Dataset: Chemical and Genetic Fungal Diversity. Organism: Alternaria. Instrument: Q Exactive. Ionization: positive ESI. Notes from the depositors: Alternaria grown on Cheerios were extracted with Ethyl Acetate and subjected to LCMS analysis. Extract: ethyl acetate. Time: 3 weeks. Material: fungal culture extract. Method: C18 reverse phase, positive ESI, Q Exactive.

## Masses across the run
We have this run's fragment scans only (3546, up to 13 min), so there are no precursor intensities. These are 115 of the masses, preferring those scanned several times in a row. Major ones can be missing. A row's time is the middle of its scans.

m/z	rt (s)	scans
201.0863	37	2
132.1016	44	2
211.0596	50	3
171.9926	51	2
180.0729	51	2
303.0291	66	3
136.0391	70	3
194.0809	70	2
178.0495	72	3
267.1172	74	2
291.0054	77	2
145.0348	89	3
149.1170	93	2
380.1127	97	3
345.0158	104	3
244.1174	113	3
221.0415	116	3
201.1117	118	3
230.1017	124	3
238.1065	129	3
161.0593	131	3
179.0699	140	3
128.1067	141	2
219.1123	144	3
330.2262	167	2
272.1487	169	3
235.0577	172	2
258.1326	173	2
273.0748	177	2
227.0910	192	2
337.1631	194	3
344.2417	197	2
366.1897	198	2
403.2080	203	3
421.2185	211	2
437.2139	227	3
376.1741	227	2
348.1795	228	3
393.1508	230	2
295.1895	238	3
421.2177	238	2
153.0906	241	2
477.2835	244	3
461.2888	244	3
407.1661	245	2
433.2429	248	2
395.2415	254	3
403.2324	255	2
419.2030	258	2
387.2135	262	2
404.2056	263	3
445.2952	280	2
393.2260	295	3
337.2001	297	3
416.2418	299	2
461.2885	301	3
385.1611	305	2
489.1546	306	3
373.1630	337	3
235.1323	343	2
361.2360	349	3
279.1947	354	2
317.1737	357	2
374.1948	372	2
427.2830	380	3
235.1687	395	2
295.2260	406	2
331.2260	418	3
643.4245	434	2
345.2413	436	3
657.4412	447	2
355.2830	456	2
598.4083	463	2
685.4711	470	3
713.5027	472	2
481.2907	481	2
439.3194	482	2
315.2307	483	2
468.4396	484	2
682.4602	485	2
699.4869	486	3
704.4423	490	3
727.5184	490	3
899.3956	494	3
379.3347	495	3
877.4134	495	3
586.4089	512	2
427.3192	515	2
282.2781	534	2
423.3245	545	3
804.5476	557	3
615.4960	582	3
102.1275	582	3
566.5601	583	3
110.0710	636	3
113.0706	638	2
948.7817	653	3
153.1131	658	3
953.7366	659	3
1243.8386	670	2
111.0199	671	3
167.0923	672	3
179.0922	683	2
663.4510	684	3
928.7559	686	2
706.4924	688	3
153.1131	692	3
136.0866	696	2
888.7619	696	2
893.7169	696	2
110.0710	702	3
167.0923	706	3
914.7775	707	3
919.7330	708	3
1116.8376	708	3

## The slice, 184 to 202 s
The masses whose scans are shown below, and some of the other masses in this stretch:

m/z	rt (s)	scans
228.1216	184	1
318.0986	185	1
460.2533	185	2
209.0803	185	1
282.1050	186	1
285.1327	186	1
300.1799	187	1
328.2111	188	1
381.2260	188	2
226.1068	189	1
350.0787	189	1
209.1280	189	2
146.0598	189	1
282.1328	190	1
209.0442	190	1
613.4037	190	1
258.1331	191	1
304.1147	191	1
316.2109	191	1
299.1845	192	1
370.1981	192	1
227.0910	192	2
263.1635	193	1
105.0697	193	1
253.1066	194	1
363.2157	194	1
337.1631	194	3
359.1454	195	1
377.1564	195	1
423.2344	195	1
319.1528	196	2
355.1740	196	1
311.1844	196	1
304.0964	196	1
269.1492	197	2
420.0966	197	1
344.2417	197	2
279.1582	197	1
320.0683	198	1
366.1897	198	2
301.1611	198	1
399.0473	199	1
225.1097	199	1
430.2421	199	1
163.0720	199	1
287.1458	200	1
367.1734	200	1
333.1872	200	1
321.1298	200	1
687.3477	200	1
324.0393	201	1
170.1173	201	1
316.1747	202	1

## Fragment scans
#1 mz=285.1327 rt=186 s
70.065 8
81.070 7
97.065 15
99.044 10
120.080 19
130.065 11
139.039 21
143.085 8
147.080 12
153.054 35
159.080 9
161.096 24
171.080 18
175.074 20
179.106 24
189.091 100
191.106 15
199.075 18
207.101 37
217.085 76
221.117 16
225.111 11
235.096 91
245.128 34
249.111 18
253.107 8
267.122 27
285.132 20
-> Formula C14H20O6 ([M+H]+), rings plus double bonds: 5. No structure assigned.
Peaks: 285.132: C14H21O6+ (precursor); 267.122: C14H19O5+; 253.107: C13H17O5+; 249.111: C14H17O4+; 235.096: C13H15O4+; 225.111: C12H17O4+; 221.117: C13H17O3+; 217.085: C13H13O3+; 207.101: C12H15O3+; 199.075: C13H11O2+; 191.106: C12H15O2+; 189.091: C12H13O2+; 179.106: C11H15O2+; 175.074: C11H11O2+; 171.080: C12H11O+; 161.096: C11H13O+; 159.080: C11H11O+; 153.054: C8H9O3+; 147.080: C10H11O+; 143.085: C11H11+; 139.039: C7H7O3+; 99.044: C5H7O2+; 97.065: C6H9O+; 81.070: C6H9+

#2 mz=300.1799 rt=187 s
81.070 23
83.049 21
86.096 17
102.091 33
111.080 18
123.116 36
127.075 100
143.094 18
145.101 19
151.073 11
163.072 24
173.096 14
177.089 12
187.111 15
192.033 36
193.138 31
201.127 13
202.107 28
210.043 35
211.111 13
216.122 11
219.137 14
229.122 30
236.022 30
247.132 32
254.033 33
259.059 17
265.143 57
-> Composition C15H26NO5+; not identified further. (p = 1.00).
Peaks: 265.143: C15H21O4+; 247.132: C15H19O3+; 229.122: C15H17O2+; 219.137: C14H19O2+; 216.122: C10H18NO4+; 211.111: C15H15O+; 202.107: C9H16NO4+; 201.127: C14H17O+; 187.111: C13H15O+; 173.096: C12H13O+; 145.101: C11H13+; 127.075: C7H11O2+; 123.116: C9H15+; 111.080: C7H11O+; 83.049: C5H7O+; 81.070: C6H9+

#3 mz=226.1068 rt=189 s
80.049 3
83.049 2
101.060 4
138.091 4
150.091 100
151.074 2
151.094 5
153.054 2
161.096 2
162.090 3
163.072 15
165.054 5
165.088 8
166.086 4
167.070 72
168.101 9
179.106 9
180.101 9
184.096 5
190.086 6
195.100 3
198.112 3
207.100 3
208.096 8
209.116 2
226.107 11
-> C11H16NO4+; most likely C11H15NO4 as [M+H]+. No structure assigned. (p = 0.96).
Peaks: 226.107: C11H16NO4+ (precursor); 208.096: C11H14NO3+; 190.086: C11H12NO2+; 184.096: C9H14NO3+; 180.101: C10H14NO2+; 168.101: C9H14NO2+; 167.070: C9H11O3+; 166.086: C9H12NO2+; 165.054: C9H9O3+; 150.091: C9H12NO+

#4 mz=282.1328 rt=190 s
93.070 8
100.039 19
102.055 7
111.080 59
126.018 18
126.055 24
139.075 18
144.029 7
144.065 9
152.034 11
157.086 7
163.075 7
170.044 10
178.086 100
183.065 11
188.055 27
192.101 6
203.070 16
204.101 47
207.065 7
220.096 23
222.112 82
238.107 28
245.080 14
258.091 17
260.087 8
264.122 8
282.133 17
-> C14H20NO5+; most likely C14H19NO5 as [M+H]+. No structure assigned. (p = 0.94).
Peaks: 282.133: C14H20NO5+ (precursor); 264.122: C14H18NO4+; 238.107: C12H16NO4+; 222.112: C12H16NO3+; 220.096: C12H14NO3+; 207.065: C11H11O4+; 204.101: C12H14NO2+; 203.070: C12H11O3+; 192.101: C11H14NO2+; 188.055: C7H10NO5+; 183.065: C9H11O4+; 178.086: C10H12NO2+; 170.044: C7H8NO4+; 163.075: C10H11O2+; 157.086: C8H13O3+; 152.034: C7H6NO3+; 144.065: C6H10NO3+; 144.029: C5H6NO4+; 139.075: C8H11O2+; 126.055: C6H8NO2+; 126.018: C5H4NO3+; 111.080: C7H11O+; 102.055: C4H8NO2+; 100.039: C4H6NO2+; 93.070: C7H9+

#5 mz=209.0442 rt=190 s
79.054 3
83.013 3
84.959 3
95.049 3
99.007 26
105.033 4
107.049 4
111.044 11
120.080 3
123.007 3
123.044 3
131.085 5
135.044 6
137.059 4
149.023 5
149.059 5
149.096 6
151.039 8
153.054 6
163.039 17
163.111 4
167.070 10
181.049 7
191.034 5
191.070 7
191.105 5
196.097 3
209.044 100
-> Formula only (level 4): ion C10H9O5+; adduct uncertain.
Peaks: 209.044: C10H9O5+ (precursor); 191.034: C10H7O4+; 181.049: C9H9O4+; 163.039: C9H7O3+; 153.054: C8H9O3+; 151.039: C8H7O3+; 149.023: C8H5O3+; 137.059: C8H9O2+; 135.044: C8H7O2+; 123.044: C7H7O2+; 111.044: C6H7O2+; 107.049: C7H7O+; 105.033: C7H5O+; 99.007: C4H3O3+; 95.049: C6H7O+; 83.013: C4H3O2+; 79.054: C6H7+

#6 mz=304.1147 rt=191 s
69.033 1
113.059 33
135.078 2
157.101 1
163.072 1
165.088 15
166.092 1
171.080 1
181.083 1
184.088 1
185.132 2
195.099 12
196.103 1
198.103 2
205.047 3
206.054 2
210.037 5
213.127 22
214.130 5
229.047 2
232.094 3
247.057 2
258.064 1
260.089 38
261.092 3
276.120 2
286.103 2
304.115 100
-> Appears at about the same time as scan 4, and together they fit one molecule, C14H19NO5, as [M+H]+ there and [M+Na]+ here. The ion is then C14H19NNaO5+.
Peaks: 304.115: C14H19NNaO5+ (precursor); 286.103: C14H17NNaO4+; 276.120: C13H19NNaO4+; 260.089: C12H15NNaO4+; 247.057: C11H12NaO5+; 232.094: C11H15NNaO3+; 229.047: C11H10NaO4+; 210.037: C7H9NNaO5+; 205.047: C9H10NaO4+; 195.099: C9H16NaO3+; 165.088: C8H14NaO2+; 135.078: C7H12NaO+; 113.059: C6H9O2+

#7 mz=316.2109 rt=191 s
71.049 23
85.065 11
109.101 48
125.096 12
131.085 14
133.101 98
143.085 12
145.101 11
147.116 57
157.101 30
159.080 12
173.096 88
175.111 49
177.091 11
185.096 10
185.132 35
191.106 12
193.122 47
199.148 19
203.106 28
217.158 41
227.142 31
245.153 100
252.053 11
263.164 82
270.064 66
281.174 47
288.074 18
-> C16H30NO5+; most likely C16H26O5 as [M+NH4]+. No structure assigned. (p = 0.98).
Peaks: 281.174: C16H25O4+; 263.164: C16H23O3+; 245.153: C16H21O2+; 227.142: C16H19O+; 217.158: C15H21O+; 203.106: C13H15O2+; 199.148: C15H19+; 185.132: C14H17+; 185.096: C13H13O+; 173.096: C12H13O+; 159.080: C11H11O+; 157.101: C12H13+; 147.116: C11H15+; 145.101: C11H13+; 143.085: C11H11+; 133.101: C10H13+; 131.085: C10H11+; 125.096: C8H13O+; 109.101: C8H13+; 85.065: C5H9O+; 71.049: C4H7O+

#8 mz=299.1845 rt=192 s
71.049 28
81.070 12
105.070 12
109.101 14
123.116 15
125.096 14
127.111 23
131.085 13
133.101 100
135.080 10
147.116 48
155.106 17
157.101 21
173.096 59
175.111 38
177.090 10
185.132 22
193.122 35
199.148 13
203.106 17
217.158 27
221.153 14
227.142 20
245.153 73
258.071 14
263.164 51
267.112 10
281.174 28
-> Composition C16H27O5+; not identified further. (p = 0.99).
Peaks: 281.174: C16H25O4+; 263.164: C16H23O3+; 245.153: C16H21O2+; 227.142: C16H19O+; 221.153: C14H21O2+; 217.158: C15H21O+; 203.106: C13H15O2+; 199.148: C15H19+; 193.122: C12H17O2+; 185.132: C14H17+; 157.101: C12H13+; 155.106: C9H15O2+; 147.116: C11H15+; 135.080: C9H11O+; 133.101: C10H13+; 131.085: C10H11+; 127.111: C8H15O+; 125.096: C8H13O+; 123.116: C9H15+; 109.101: C8H13+; 105.070: C8H9+; 81.070: C6H9+; 71.049: C4H7O+

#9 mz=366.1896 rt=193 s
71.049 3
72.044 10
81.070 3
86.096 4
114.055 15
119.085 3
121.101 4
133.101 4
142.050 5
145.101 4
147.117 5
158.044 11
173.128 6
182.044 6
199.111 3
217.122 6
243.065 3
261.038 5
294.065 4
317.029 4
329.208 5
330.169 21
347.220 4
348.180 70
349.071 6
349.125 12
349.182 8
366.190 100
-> C19H28NO6+; most likely C19H27NO6 as [M+H]+. No structure assigned. (p = 0.83).
Peaks: 366.190: C19H28NO6+ (precursor); 348.180: C19H26NO5+; 330.169: C19H24NO4+; 217.122: C14H17O2+; 199.111: C14H15O+; 182.044: C8H8NO4+; 158.044: C6H8NO4+; 147.117: C11H15+; 145.101: C11H13+; 142.050: C6H8NO3+; 133.101: C10H13+; 121.101: C9H13+; 119.085: C9H11+; 114.055: C5H8NO2+; 86.096: C5H12N+; 81.070: C6H9+; 72.044: C3H6NO+; 71.049: C4H7O+

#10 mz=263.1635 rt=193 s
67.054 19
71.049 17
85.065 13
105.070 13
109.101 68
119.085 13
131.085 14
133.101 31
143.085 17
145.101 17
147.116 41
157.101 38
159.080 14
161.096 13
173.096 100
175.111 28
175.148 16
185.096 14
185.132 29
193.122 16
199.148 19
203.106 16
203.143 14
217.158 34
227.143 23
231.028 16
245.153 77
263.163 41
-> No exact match. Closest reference: parthenolide, C=C1C(=O)OC2C1CCC(C)=CCCC1(C)OC21 ([M+H]+ 249.1485), shifted by +14.0157 (+CH2). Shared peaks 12, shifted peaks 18. Formula C16H22O3, [M+H]+. The scaffold is a hypothesis.
Peaks: 263.163: C16H23O3+ (precursor); 245.153: C16H21O2+; 227.143: C16H19O+; 217.158: C15H21O+; 203.143: C14H19O+; 203.106: C13H15O2+; 199.148: C15H19+; 185.132: C14H17+; 185.096: C13H13O+; 175.148: C13H19+; 175.111: C12H15O+; 173.096: C12H13O+; 161.096: C11H13O+; 157.101: C12H13+; 147.116: C11H15+; 145.101: C11H13+; 143.085: C11H11+; 133.101: C10H13+; 131.085: C10H11+; 119.085: C9H11+; 109.101: C8H13+; 105.070: C8H9+; 67.054: C5H7+

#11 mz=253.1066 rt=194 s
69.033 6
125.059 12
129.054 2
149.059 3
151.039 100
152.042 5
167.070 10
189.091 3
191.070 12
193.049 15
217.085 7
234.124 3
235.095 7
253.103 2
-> C13H17O5+; most likely C13H16O5 as [M+H]+. No structure assigned. (p = 1.00).
Peaks: 235.095: C13H15O4+; 217.085: C13H13O3+; 193.049: C10H9O4+; 191.070: C11H11O3+; 167.070: C9H11O3+; 151.039: C8H7O3+; 125.059: C7H9O2+; 69.033: C4H5O+

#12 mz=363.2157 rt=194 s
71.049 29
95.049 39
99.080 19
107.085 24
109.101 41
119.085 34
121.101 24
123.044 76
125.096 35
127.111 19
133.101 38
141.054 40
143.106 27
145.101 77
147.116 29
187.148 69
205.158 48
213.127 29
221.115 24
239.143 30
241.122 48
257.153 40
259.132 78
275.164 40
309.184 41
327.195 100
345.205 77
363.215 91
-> Composition C21H31O5+; not identified further. (p = 1.00).
Peaks: 363.215: C21H31O5+ (precursor); 345.205: C21H29O4+; 327.195: C21H27O3+; 309.184: C21H25O2+; 275.164: C17H23O3+; 259.132: C16H19O3+; 257.153: C17H21O2+; 213.127: C15H17O+; 205.158: C14H21O+; 187.148: C14H19+; 147.116: C11H15+; 145.101: C11H13+; 143.106: C8H15O2+; 141.054: C7H9O3+; 133.101: C10H13+; 127.111: C8H15O+; 125.096: C8H13O+; 123.044: C7H7O2+; 121.101: C9H13+; 119.085: C9H11+; 109.101: C8H13+; 107.085: C8H11+; 99.080: C6H11O+; 95.049: C6H7O+; 71.049: C4H7O+

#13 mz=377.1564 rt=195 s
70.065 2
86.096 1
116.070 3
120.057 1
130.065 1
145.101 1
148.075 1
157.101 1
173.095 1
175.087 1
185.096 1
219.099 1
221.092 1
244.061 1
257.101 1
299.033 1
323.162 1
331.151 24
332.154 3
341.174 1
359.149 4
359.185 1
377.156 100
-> C18H26NaO7+; most likely C18H26O7 as [M+Na]+. No structure assigned. (p = 0.86).
Peaks: 377.156: C18H26NaO7+ (precursor); 331.151: C17H24NaO5+

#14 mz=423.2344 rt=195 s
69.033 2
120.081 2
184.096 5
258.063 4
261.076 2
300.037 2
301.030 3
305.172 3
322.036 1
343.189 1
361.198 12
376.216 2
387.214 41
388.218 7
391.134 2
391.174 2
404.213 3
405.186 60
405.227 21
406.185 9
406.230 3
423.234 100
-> Tentative composition C21H36NaO7+.

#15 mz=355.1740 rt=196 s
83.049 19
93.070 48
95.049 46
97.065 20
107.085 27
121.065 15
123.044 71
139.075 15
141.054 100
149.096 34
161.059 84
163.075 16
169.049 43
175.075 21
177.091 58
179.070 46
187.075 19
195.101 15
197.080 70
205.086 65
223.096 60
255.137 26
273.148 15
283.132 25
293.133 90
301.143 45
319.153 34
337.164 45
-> Comes out with scan 13, and together they fit one molecule, C18H26O7, as [M+Na]+ there and [M+H]+ here. So this ion is probably C18H27O7+.
Peaks: 337.164: C18H25O6+; 319.153: C18H23O5+; 301.143: C18H21O4+; 283.132: C18H19O3+; 273.148: C17H21O3+; 255.137: C17H19O2+; 223.096: C12H15O4+; 205.086: C12H13O3+; 197.080: C10H13O4+; 195.101: C11H15O3+; 187.075: C12H11O2+; 179.070: C10H11O3+; 177.091: C11H13O2+; 175.075: C11H11O2+; 169.049: C8H9O4+; 163.075: C10H11O2+; 161.059: C10H9O2+; 149.096: C10H13O+; 141.054: C7H9O3+; 139.075: C8H11O2+; 123.044: C7H7O2+; 121.065: C8H9O+; 107.085: C8H11+; 97.065: C6H9O+; 95.049: C6H7O+; 93.070: C7H9+; 83.049: C5H7O+

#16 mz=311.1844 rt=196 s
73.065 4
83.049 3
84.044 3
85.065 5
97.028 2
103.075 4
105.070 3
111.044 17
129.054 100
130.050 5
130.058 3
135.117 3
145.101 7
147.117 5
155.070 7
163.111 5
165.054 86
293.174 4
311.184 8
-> Tentative composition C17H27O5+. (p = 0.81).
Peaks: 311.184: C17H27O5+ (precursor); 165.054: C9H9O3+; 163.111: C11H15O+; 155.070: C8H11O3+; 147.117: C11H15+; 145.101: C11H13+; 129.054: C6H9O3+; 111.044: C6H7O2+; 85.065: C5H9O+

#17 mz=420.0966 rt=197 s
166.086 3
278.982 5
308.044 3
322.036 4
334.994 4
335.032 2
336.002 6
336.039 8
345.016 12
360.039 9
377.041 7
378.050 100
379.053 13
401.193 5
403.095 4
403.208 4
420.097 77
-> Likely iron adduct ion: FeC18H24N2O6+. (p = 0.83)

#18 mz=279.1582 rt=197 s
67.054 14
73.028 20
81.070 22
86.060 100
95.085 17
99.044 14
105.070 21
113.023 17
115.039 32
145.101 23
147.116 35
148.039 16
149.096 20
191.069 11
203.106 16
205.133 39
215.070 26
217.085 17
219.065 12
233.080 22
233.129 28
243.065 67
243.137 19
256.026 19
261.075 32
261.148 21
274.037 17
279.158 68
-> Composition C16H23O4+; not identified further. (p = 0.96).
Peaks: 279.158: C16H23O4+ (precursor); 261.148: C16H21O3+; 243.137: C16H19O2+; 217.085: C13H13O3+; 203.106: C13H15O2+; 191.069: C11H11O3+; 149.096: C10H13O+; 147.116: C11H15+; 145.101: C11H13+; 115.039: C5H7O3+; 113.023: C5H5O3+; 105.070: C8H9+; 99.044: C5H7O2+; 95.085: C7H11+; 81.070: C6H9+; 73.028: C3H5O2+; 67.054: C5H7+

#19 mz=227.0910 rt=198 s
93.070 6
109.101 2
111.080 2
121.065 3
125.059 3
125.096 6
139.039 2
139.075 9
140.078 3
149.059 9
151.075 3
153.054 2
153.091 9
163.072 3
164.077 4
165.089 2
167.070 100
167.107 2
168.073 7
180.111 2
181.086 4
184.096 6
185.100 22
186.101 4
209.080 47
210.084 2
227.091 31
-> C11H15O5+; most likely C11H14O5 as [M+H]+. No structure assigned. (p = 0.94).
Peaks: 227.091: C11H15O5+ (precursor); 209.080: C11H13O4+; 181.086: C10H13O3+; 167.070: C9H11O3+; 153.091: C9H13O2+; 149.059: C9H9O2+; 139.075: C8H11O2+; 125.096: C8H13O+; 93.070: C7H9+

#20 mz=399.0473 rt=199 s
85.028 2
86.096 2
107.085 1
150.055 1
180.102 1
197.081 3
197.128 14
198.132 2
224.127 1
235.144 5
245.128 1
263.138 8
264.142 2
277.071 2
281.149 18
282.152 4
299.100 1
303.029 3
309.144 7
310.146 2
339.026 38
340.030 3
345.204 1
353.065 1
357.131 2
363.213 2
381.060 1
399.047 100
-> Tentative composition C15H18Cl2N2NaO5+. This ion alone may not settle the call. (p = 0.73).
Peaks: 399.047: C15H18Cl2N2NaO5+ (precursor); 339.026: C13H14Cl2N2NaO3+; 303.029: C12H13Cl2N2O3+; 277.071: C12H15ClN2NaO2+; 197.128: C10H17N2O2+; 86.096: C5H12N+; 85.028: C4H5O2+

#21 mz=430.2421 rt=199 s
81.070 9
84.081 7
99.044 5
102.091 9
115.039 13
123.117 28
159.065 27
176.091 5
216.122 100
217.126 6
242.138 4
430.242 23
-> Likely COC(=O)CCC(=O)OCCN1C(C)(C)CC(OC(=O)CCC(=O)OC)CC1(C)C (C21H35NO8, [M+H]+). (p = 0.78).
Candidates for C21H35NO8 [M+H]+, with the chance of each: COC(=O)CCC(=O)OCCN1C(C)(C)CC(OC(=O)CCC(=O)OC)CC1(C)C (78%); something else (22%)
Peaks: 430.242: C21H36NO8+ (precursor); 242.138: C12H20NO4+; 216.122: C10H18NO4+; 176.091: C7H14NO4+; 159.065: C7H11O4+ from *CCOC(=O)CCC(=O)OC; 123.117: C9H15+; 115.039: C5H7O3+ from *C(=O)CCC(=O)OC; 102.091: C5H12NO+; 99.044: C5H7O2+; 84.081: C5H10N+ tetrahydropyridinium (piperidine type); 81.070: C6H9+

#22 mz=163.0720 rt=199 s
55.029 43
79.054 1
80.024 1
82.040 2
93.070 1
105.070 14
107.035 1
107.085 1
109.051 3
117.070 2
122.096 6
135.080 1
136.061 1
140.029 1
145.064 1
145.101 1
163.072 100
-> Fragments with one fitting formula: 109.051 C4H5N4+, 82.040 C3H4N3+, 55.029 C2H3N2+.

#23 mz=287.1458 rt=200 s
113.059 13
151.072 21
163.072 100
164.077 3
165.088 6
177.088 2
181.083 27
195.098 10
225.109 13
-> No annotation.

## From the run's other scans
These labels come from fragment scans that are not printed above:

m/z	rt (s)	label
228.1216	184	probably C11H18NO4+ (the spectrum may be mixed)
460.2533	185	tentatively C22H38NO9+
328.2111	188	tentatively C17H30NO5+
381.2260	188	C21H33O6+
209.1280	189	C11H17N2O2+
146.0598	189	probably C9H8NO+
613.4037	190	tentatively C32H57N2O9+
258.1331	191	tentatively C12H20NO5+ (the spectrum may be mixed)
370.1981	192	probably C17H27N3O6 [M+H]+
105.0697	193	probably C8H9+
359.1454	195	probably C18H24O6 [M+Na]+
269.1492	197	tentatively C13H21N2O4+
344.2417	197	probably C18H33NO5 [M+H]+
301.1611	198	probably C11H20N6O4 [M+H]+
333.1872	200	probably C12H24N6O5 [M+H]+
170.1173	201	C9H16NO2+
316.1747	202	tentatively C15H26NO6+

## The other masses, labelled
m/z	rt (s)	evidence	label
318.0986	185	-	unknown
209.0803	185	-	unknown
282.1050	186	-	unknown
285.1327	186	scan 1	probably C14H20O6 [M+H]+
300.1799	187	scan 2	C15H26NO5+
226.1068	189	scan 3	probably C11H15NO4 [M+H]+
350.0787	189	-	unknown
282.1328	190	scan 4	probably C14H19NO5 [M+H]+
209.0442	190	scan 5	C10H9O5+
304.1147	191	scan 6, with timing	probably [M+Na]+ of the molecule that gives 282.1328 (C14H19NO5)
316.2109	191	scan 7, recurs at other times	probably C16H26O5 [M+NH4]+ (perhaps background, or a peak's tail)
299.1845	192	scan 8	C16H27O5+
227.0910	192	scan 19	probably C11H14O5 [M+H]+
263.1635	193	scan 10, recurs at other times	probably C16H22O3 [M+H]+ (perhaps background, or a peak's tail)
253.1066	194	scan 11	probably C13H16O5 [M+H]+
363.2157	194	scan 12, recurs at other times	C21H31O5+ (perhaps background, or a peak's tail)
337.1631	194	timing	probably [M+H-H2O]+ of the molecule that gives 355.1740 (C18H26O7)
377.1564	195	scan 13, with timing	probably [M+Na]+ of the molecule that gives 355.1740 (C18H26O7)
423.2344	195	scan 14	tentatively C21H36NaO7+
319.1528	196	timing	probably [M+H-2H2O]+ of the molecule that gives 355.1740 (C18H26O7)
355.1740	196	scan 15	probably C18H26O7 [M+H]+
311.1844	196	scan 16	tentatively C17H27O5+
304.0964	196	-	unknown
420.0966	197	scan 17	probably an iron adduct ion
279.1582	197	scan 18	C16H23O4+
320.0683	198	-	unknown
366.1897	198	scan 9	probably C19H27NO6 [M+H]+
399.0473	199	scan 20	tentatively C15H18Cl2N2NaO5+
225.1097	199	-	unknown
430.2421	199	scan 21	likely COC(=O)CCC(=O)OCCN1C(C)(C)CC(OC(=O)CCC(=O)OC)CC1(C)C, C21H35NO8 [M+H]+, usually a lab contaminant
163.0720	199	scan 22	unknown
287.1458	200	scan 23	unknown
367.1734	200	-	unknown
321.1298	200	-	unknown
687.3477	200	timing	probably [2M+Na]+ of the molecule that gives 333.1872 (C12H24N6O5)
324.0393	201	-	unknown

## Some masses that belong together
- At 190 s, 2 masses probably come from one molecule, C14H19NO5: 282.1328 [M+H]+ and 304.1147 [M+Na]+.
- At 196 s, 4 masses probably come from one molecule, C18H26O7: 355.1740 [M+H]+, 377.1564 [M+Na]+, 337.1631 [M+H-H2O]+ and 319.1528 [M+H-2H2O]+.
- At 200 s, 2 masses probably come from one molecule, C12H24N6O5: 333.1872 [M+H]+ and 687.3477 [2M+Na]+.